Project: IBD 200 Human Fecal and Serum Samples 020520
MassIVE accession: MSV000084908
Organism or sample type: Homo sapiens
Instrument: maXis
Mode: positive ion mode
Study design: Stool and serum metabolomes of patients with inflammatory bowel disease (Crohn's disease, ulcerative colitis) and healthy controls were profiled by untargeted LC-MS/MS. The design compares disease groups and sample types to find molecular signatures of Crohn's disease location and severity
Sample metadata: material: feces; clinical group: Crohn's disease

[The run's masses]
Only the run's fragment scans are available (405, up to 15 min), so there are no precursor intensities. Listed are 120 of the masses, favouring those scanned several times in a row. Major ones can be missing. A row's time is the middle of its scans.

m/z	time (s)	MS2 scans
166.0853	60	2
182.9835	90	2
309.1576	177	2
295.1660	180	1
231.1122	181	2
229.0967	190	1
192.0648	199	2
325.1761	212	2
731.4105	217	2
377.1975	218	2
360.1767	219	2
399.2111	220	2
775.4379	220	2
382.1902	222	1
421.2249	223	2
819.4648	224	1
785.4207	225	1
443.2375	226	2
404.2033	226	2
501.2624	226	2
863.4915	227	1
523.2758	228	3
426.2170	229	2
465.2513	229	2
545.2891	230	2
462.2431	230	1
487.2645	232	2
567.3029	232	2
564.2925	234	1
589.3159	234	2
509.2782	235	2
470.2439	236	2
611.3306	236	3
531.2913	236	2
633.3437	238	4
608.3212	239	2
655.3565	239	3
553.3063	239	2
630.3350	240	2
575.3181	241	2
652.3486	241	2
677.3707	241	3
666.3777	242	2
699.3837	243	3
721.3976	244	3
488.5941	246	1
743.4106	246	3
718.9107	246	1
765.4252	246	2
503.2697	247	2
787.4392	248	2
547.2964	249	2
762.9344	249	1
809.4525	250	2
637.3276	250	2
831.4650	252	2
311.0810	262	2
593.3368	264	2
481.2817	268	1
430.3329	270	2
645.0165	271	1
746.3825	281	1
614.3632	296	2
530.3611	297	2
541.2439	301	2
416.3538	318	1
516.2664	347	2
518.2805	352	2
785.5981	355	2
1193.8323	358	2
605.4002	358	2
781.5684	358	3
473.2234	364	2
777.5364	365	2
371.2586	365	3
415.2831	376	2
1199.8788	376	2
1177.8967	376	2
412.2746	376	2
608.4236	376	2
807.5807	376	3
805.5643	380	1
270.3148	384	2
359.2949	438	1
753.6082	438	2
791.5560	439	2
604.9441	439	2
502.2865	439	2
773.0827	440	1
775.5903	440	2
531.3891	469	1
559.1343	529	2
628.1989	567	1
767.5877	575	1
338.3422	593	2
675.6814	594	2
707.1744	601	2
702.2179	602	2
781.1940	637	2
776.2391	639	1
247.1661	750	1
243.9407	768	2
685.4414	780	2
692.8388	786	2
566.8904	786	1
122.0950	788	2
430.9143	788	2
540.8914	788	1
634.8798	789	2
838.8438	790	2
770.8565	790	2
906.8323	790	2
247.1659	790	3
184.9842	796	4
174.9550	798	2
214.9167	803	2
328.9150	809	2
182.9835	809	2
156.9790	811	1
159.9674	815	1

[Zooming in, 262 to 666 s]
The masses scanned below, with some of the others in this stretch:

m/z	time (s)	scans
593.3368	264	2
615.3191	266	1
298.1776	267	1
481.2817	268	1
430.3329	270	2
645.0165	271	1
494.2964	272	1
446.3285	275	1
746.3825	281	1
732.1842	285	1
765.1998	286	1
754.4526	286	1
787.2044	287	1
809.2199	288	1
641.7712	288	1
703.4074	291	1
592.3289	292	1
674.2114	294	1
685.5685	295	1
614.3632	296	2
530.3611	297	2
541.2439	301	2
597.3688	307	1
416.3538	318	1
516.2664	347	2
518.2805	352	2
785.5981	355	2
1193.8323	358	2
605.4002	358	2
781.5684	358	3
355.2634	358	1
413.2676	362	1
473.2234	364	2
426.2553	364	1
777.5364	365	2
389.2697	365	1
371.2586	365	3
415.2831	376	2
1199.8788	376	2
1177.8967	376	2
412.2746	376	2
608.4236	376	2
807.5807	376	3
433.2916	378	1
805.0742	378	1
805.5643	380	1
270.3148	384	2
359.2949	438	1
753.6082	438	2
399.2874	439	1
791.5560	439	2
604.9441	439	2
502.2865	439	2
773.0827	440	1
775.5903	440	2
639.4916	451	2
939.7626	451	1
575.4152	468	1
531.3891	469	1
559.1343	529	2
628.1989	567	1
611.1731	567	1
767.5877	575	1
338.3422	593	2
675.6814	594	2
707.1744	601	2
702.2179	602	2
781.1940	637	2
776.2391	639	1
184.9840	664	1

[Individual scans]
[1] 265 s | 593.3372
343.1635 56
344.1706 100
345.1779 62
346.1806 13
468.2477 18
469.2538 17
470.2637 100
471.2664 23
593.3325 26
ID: C33H45N4O6+; most likely C33H44N4O6 as [M+H]+. No structure assigned. Likely class: Tetrapyrroles and derivatives. This scan alone may not settle the call.
Peak assignments:
- 344.1706 = C22H22N3O+
- 469.2538 = C28H37O6+
- 593.3325 = C33H45N4O6+ precursor
Chance of each structure for C33H44N4O6 [M+H]+:
- CCC1=C(C)C(=O)NC1CC1=NC(=Cc2[nH]c(CC3NC(=O)C(CC)C3C)c(C)c2CCC(=O)O)C(CCC(=O)O)=C1C (in silico): 0.10
- CCC=C(C)C(Cc1[nH]c(C=C2N=C(CC3NC(=O)C(C)=C3CC)C(C)=C2CCC(=O)O)c(CCC(=O)O)c1C)NC=O: 0.03
- none of these: 0.87

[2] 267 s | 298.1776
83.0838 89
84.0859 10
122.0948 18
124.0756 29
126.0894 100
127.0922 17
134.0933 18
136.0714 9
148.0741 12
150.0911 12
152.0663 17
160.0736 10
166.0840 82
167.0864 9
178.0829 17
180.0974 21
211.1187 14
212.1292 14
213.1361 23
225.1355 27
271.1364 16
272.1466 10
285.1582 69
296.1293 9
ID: Ranked ion formulas (unconfirmed): C14H24N3O4+, score 0.12. Small ions: 83.0838 C6H11+.

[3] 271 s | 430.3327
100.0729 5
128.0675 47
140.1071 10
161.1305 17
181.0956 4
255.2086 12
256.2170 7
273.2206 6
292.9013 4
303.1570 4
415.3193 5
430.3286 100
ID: C27H44NO3+; most likely C27H43NO3 as [M+H]+. No structure assigned.
Peak assignments:
- 100.0729 = C5H10NO+
- 128.0675 = C6H10NO2+
- 140.1071 = C8H14NO+
- 161.1305 = C12H17+
- 255.2086 = C19H27+
- 273.2206 = C19H29O+
- 430.3286 = C27H44NO3+ precursor

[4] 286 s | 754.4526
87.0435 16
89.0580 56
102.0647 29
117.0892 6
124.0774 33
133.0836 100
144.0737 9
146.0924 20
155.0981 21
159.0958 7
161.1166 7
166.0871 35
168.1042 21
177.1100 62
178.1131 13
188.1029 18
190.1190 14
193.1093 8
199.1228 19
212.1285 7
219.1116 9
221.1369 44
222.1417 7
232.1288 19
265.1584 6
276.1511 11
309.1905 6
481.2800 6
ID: Small ions: 89.0580 C4H9O2+, 87.0435 C4H7O2+.

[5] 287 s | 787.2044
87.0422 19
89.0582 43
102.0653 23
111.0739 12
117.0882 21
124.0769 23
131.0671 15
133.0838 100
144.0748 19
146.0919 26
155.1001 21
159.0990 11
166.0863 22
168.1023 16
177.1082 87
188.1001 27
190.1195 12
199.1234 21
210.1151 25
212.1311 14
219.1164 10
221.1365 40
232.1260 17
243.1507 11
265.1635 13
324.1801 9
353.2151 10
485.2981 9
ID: Small ions: 89.0582 C4H9O2+, 87.0422 C4H7O2+.

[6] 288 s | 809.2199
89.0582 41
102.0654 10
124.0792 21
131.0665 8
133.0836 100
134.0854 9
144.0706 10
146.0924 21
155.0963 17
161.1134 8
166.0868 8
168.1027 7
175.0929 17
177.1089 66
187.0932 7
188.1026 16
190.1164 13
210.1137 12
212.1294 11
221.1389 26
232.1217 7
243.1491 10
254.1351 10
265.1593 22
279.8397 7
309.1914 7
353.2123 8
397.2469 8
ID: Small ions: 89.0582 C4H9O2+.

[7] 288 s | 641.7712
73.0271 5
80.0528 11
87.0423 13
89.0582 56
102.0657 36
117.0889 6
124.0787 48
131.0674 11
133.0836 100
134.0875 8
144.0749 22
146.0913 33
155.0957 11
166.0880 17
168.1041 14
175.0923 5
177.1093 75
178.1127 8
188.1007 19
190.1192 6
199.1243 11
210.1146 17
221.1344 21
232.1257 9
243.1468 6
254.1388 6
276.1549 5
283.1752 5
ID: Small ions: 89.0582 C4H9O2+, 87.0423 C4H7O2+, 73.0271 C3H5O2+.

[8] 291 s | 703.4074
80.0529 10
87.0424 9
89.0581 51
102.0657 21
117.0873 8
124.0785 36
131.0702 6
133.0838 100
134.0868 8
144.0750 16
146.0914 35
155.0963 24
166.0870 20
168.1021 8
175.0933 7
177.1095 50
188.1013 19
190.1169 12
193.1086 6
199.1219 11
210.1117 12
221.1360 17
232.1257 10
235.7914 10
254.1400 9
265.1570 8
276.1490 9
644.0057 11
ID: Small ions: 89.0581 C4H9O2+, 87.0424 C4H7O2+.

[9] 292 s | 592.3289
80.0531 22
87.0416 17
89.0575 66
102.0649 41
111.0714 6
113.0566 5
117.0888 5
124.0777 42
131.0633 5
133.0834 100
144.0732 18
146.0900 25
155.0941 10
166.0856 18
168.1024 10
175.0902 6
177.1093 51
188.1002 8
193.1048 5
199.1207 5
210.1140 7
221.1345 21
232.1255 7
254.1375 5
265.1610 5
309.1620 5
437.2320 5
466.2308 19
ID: Small ions: 144.0732 C5H10N3O2+, 89.0575 C4H9O2+, 87.0416 C4H7O2+.

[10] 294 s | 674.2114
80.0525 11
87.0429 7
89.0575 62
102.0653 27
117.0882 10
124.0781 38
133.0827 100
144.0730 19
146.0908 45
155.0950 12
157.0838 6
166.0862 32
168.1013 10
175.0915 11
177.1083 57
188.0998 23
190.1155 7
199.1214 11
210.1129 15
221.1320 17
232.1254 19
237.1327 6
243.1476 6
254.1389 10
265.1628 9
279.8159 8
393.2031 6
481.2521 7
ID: Small ions: 89.0575 C4H9O2+, 87.0429 C4H7O2+.

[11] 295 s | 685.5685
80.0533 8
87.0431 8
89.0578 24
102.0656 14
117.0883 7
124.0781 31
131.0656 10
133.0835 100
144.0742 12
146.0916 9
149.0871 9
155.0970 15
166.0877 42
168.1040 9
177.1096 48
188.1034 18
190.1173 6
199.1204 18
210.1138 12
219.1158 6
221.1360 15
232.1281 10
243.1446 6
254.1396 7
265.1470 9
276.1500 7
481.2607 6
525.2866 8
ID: Small ions: 89.0578 C4H9O2+, 87.0431 C4H7O2+.

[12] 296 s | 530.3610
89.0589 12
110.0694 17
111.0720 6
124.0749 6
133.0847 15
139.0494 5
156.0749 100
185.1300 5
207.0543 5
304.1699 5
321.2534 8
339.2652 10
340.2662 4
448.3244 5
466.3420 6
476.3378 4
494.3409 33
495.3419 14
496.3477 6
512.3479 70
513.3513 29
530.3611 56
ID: Ranked ion formulas (unconfirmed): C28H53NO6P+, score 0.76. The first would be C28H52NO6P as [M+H]+. Under C28H53NO6P+: peaks explained: 512.3479 C28H51NO5P+, 321.2534 C17H38O3P+, 185.1300 C14H17+, 156.0749 C4H15NO3P+, 139.0494 C4H12O3P+, 124.0749 C7H10NO+.

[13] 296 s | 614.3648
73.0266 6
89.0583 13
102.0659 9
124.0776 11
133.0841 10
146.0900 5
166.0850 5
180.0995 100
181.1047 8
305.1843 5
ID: Small ions: 89.0583 C4H9O2+, 73.0266 C3H5O2+.

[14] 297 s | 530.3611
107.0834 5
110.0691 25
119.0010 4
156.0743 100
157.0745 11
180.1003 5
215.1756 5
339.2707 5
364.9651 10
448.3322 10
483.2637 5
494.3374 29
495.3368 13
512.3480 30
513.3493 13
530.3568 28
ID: Likely His-DCA, CC(CCC(=O)NC(Cc1cnc[nH]1)C(=O)O)C1CCC2C3CCC4CC(O)CCC4(C)C3CC(O)C12C or a close isomer (C30H47N3O5, [M+H]+).
Peak assignments:
- 107.0834 = C8H11+
- 110.0691 = C5H8N3+
- 156.0743 = C6H10N3O2+
- 157.0745 = C10H9N2+
- 180.1003 = C10H14NO2+
- 215.1756 = C16H23+
- 448.3322 = C27H46NO4+
- 530.3568 = C30H48N3O5+ precursor

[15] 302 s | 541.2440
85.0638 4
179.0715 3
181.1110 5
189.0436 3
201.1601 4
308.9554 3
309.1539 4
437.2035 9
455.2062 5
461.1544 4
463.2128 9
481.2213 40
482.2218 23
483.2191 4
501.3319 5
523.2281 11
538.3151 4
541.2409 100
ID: C28H38NaO9+; most likely C28H38O9 as [M+Na]+. No structure assigned. This scan alone may not settle the call.
Peak assignments:
- 85.0638 = C5H9O+
- 309.1539 = C13H25O8+
- 481.2213 = C28H33O7+
- 523.2281 = C28H36NaO8+

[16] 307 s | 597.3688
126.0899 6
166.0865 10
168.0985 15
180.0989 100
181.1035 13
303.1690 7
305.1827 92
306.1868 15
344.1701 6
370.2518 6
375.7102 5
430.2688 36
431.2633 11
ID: [M+H]+ of C33H48N4O6; best candidate, uncertain: Stercobilinogen, CCC1C(=O)NC(Cc2[nH]c(Cc3[nH]c(CC4NC(=O)C(C)C4CC)c(C)c3CCC(=O)O)c(CCC(=O)O)c2C)C1C. Likely class: Tetrapyrroles and derivatives.
Peak assignments:
- 126.0899 = C7H12NO+
- 180.0989 = C10H14NO2+
Chance of each structure for C33H48N4O6 [M+H]+:
- Stercobilinogen, CCC1C(=O)NC(Cc2[nH]c(Cc3[nH]c(CC4NC(=O)C(C)C4CC)c(C)c3CCC(=O)O)c(CCC(=O)O)c2C)C1C: 0.58
- none of these: 0.42

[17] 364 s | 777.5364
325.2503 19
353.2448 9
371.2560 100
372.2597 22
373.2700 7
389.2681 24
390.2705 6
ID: No confident match or formula.

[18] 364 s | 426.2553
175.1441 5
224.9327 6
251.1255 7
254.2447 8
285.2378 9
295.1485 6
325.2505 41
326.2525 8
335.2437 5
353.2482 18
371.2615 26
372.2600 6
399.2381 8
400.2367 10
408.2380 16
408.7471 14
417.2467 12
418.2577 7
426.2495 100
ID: Mass differences fit H2O to 408.2380, HCN to 399.2381.

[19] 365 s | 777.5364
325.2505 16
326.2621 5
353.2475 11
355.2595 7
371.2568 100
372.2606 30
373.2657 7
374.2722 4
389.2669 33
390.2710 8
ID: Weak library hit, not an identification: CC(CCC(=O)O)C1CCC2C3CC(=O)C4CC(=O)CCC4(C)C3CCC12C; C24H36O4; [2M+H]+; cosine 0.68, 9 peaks.

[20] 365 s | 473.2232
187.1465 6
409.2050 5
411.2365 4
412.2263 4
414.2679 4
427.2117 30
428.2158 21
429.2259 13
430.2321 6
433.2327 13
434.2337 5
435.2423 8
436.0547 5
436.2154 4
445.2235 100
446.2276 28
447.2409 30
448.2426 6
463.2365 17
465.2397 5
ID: Mass differences fit CO to 445.2235, CO2 to 429.2259, CH2O2 to 427.2117.

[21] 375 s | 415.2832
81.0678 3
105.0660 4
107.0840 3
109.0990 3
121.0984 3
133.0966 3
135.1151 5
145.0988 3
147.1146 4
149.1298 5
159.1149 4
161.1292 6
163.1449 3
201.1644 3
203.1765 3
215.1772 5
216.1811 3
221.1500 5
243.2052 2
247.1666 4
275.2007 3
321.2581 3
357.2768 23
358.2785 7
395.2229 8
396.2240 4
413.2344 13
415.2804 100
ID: Likely Deoxycholic acid, CC(CCC(=O)O)C1CCC2C3CCC4CC(O)CCC4(C)C3CC(O)C12C or a close isomer (C24H40O4, [M+Na]+). Likely class: Steroids and steroid derivatives.
Peak assignments:
- 107.0840 = C8H11+
- 135.1151 = C10H15+
- 147.1146 = C11H15+
- 159.1149 = C12H15+
- 215.1772 = C16H23+
- 357.2768 = C24H37O2+
- 415.2804 = C24H40NaO4+ precursor
Chance of each structure for C24H40O4 [M+Na]+:
- Deoxycholic acid, CC(CCC(=O)O)C1CCC2C3CCC4CC(O)CCC4(C)C3CC(O)C12C: 0.33
- CC(CCC(=O)O)C1CCC2C3CCC4CC(O)CCC4(C)C3C(O)CC12C: 0.08
- CC(CCC(=O)O)C1CC(O)C2C3CCC4CC(O)CCC4(C)C3CCC12C: 0.04
- Avideoxycholic acid, CC(CCC(=O)O)C1C(O)CC2C3CCC4CC(O)CCC4(C)C3CCC21C: 0.04
- 1beta,3alpha-Dihydroxy-5beta-cholan-24-oic Acid, CC(CCC(=O)O)C1CCC2C3CCC4CC(O)CC(O)C4(C)C3CCC12C: 0.03
- none of these: 0.48

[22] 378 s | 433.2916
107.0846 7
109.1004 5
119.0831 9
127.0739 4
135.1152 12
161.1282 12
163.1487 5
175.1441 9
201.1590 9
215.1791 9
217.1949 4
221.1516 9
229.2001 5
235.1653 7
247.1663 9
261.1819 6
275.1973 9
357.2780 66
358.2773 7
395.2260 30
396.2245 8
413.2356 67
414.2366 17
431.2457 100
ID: Ion formula C24H42NaO5+; adduct and structure open. Another ion of the same compound would help confirm this. Some main peaks are unassigned, so the spectrum may be mixed.

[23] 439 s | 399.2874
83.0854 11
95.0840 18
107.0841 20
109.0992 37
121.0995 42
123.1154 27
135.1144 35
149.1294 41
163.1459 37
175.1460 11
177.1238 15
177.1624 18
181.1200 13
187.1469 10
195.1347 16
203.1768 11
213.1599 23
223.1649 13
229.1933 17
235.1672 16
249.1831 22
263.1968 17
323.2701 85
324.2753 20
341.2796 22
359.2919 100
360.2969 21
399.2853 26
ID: Level 3: C24H40O3 | [M+Na]+ | Lithocholic acid or isomer | C12(C)CCC3C(CCC4CC(O)CCC43C)C1CCC2C(C)CCC(=O)O.
Peak assignments:
- 95.0840 = C7H11+
- 107.0841 = C8H11+
- 121.0995 = C9H13+
- 123.1154 = C9H15+
- 163.1459 = C12H19+
- 175.1460 = C13H19+
- 177.1624 = C13H21+
- 181.1200 = C11H17O2+
- 187.1469 = C14H19+
- 229.1933 = C17H25+
- 235.1672 = C15H23O2+
- 249.1831 = C16H25O2+
- 359.2919 = C24H39O2+
- 399.2853 = C24H40NaO3+ precursor

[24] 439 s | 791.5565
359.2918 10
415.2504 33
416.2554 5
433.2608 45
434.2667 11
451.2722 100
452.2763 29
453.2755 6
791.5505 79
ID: Comes out with scan 23, and the two masses fit one molecule, C24H40O3, as [M+Na]+ there and [2M+K]+ here. That would make the ion C48H80KO6+.

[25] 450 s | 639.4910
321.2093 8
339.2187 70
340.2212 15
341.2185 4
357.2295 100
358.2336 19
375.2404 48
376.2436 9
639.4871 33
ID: Best ion formula, uncertain: C36H67N2O7+. The call may need more than this one scan.

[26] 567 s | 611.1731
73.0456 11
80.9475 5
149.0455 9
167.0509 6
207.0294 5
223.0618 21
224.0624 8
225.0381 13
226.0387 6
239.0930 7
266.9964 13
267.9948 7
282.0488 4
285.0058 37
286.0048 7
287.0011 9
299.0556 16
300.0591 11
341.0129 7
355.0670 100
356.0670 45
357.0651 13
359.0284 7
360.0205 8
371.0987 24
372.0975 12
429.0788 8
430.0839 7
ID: Reads as siloxane background ion.

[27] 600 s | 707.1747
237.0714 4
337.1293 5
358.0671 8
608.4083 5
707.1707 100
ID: Best ion formula, uncertain: C30H36NaO18+. Another ion of the same compound would help confirm this.

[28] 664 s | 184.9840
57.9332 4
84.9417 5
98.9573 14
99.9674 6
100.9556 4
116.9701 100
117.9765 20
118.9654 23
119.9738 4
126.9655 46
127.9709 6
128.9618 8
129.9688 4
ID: Reads as inorganic or metal-containing ion.

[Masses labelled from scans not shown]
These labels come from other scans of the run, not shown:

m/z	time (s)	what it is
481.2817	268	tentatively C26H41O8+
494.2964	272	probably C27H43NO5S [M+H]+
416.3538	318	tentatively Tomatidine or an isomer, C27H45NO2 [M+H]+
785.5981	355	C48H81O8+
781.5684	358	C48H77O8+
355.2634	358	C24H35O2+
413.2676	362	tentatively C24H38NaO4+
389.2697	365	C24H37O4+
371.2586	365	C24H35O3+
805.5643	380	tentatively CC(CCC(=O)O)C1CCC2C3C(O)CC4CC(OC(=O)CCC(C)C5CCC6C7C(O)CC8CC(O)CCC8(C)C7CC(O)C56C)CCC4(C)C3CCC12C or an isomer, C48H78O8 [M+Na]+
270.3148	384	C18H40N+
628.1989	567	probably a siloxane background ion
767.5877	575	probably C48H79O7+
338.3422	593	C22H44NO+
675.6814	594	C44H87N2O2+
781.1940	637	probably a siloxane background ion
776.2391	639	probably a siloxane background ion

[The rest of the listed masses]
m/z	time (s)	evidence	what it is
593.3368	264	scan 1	probably C33H44N4O6 [M+H]+
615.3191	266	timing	probably [M+Na]+ of the molecule that gives 593.3368 (C33H44N4O6)
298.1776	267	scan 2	not assigned
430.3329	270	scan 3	probably C27H43NO3 [M+H]+
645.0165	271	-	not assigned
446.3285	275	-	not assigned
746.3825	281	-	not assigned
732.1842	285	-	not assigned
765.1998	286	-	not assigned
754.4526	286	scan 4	not assigned
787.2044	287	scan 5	not assigned
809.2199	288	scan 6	not assigned
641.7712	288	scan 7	not assigned
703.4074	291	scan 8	not assigned
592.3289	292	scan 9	not assigned
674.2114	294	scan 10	not assigned
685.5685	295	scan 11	not assigned
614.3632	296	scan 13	not assigned
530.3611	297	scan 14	likely His-DCA or an isomer, C30H47N3O5 [M+H]+
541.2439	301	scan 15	probably C28H38O9 [M+Na]+
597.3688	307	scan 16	tentatively Stercobilinogen, C33H48N4O6 [M+H]+
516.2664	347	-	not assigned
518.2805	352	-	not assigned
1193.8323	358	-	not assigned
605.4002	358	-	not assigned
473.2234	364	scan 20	not assigned
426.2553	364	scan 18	not assigned
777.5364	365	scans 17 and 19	not assigned
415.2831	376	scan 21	likely Deoxycholic acid or an isomer, C24H40O4 [M+Na]+
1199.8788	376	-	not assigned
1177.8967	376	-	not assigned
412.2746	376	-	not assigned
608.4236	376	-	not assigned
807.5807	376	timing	probably [2M+Na]+ of the molecule that gives 415.2831 (likely Deoxycholic acid or an isomer)
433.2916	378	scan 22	probably C24H42NaO5+ (the spectrum may be mixed)
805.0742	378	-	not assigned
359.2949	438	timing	probably [M+H-H2O]+ of the molecule that gives 399.2874 (tentatively Lithocholic acid or an isomer)
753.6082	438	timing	probably [2M+H]+ of the molecule that gives 399.2874 (tentatively Lithocholic acid or an isomer)
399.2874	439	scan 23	tentatively Lithocholic acid or an isomer, C24H40O3 [M+Na]+
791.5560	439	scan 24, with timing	probably [2M+K]+ of the molecule that gives 399.2874 (tentatively Lithocholic acid or an isomer)
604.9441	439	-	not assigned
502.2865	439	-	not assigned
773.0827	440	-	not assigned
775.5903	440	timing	probably [2M+Na]+ of the molecule that gives 399.2874 (tentatively Lithocholic acid or an isomer)
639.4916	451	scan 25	tentatively C36H67N2O7+
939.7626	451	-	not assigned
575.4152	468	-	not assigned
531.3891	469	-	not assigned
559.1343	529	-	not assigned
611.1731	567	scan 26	probably a siloxane background ion
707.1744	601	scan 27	tentatively C30H36NaO18+
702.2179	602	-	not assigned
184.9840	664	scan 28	probably an inorganic or metal-containing ion

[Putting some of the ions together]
- At 264 s, 2 masses probably come from one molecule, C33H44N4O6: 593.3368 [M+H]+ and 615.3191 [M+Na]+.
- At 376 s, 2 masses probably come from one molecule, likely Deoxycholic acid or an isomer (C24H40O4): 415.2831 [M+Na]+ and 807.5807 [2M+Na]+.
- At 439 s, 5 masses probably come from one molecule, tentatively Lithocholic acid or an isomer (C24H40O3): 399.2874 [M+Na]+, 359.2949 [M+H-H2O]+, 753.6082 [2M+H]+, 775.5903 [2M+Na]+ and 791.5560 [2M+K]+.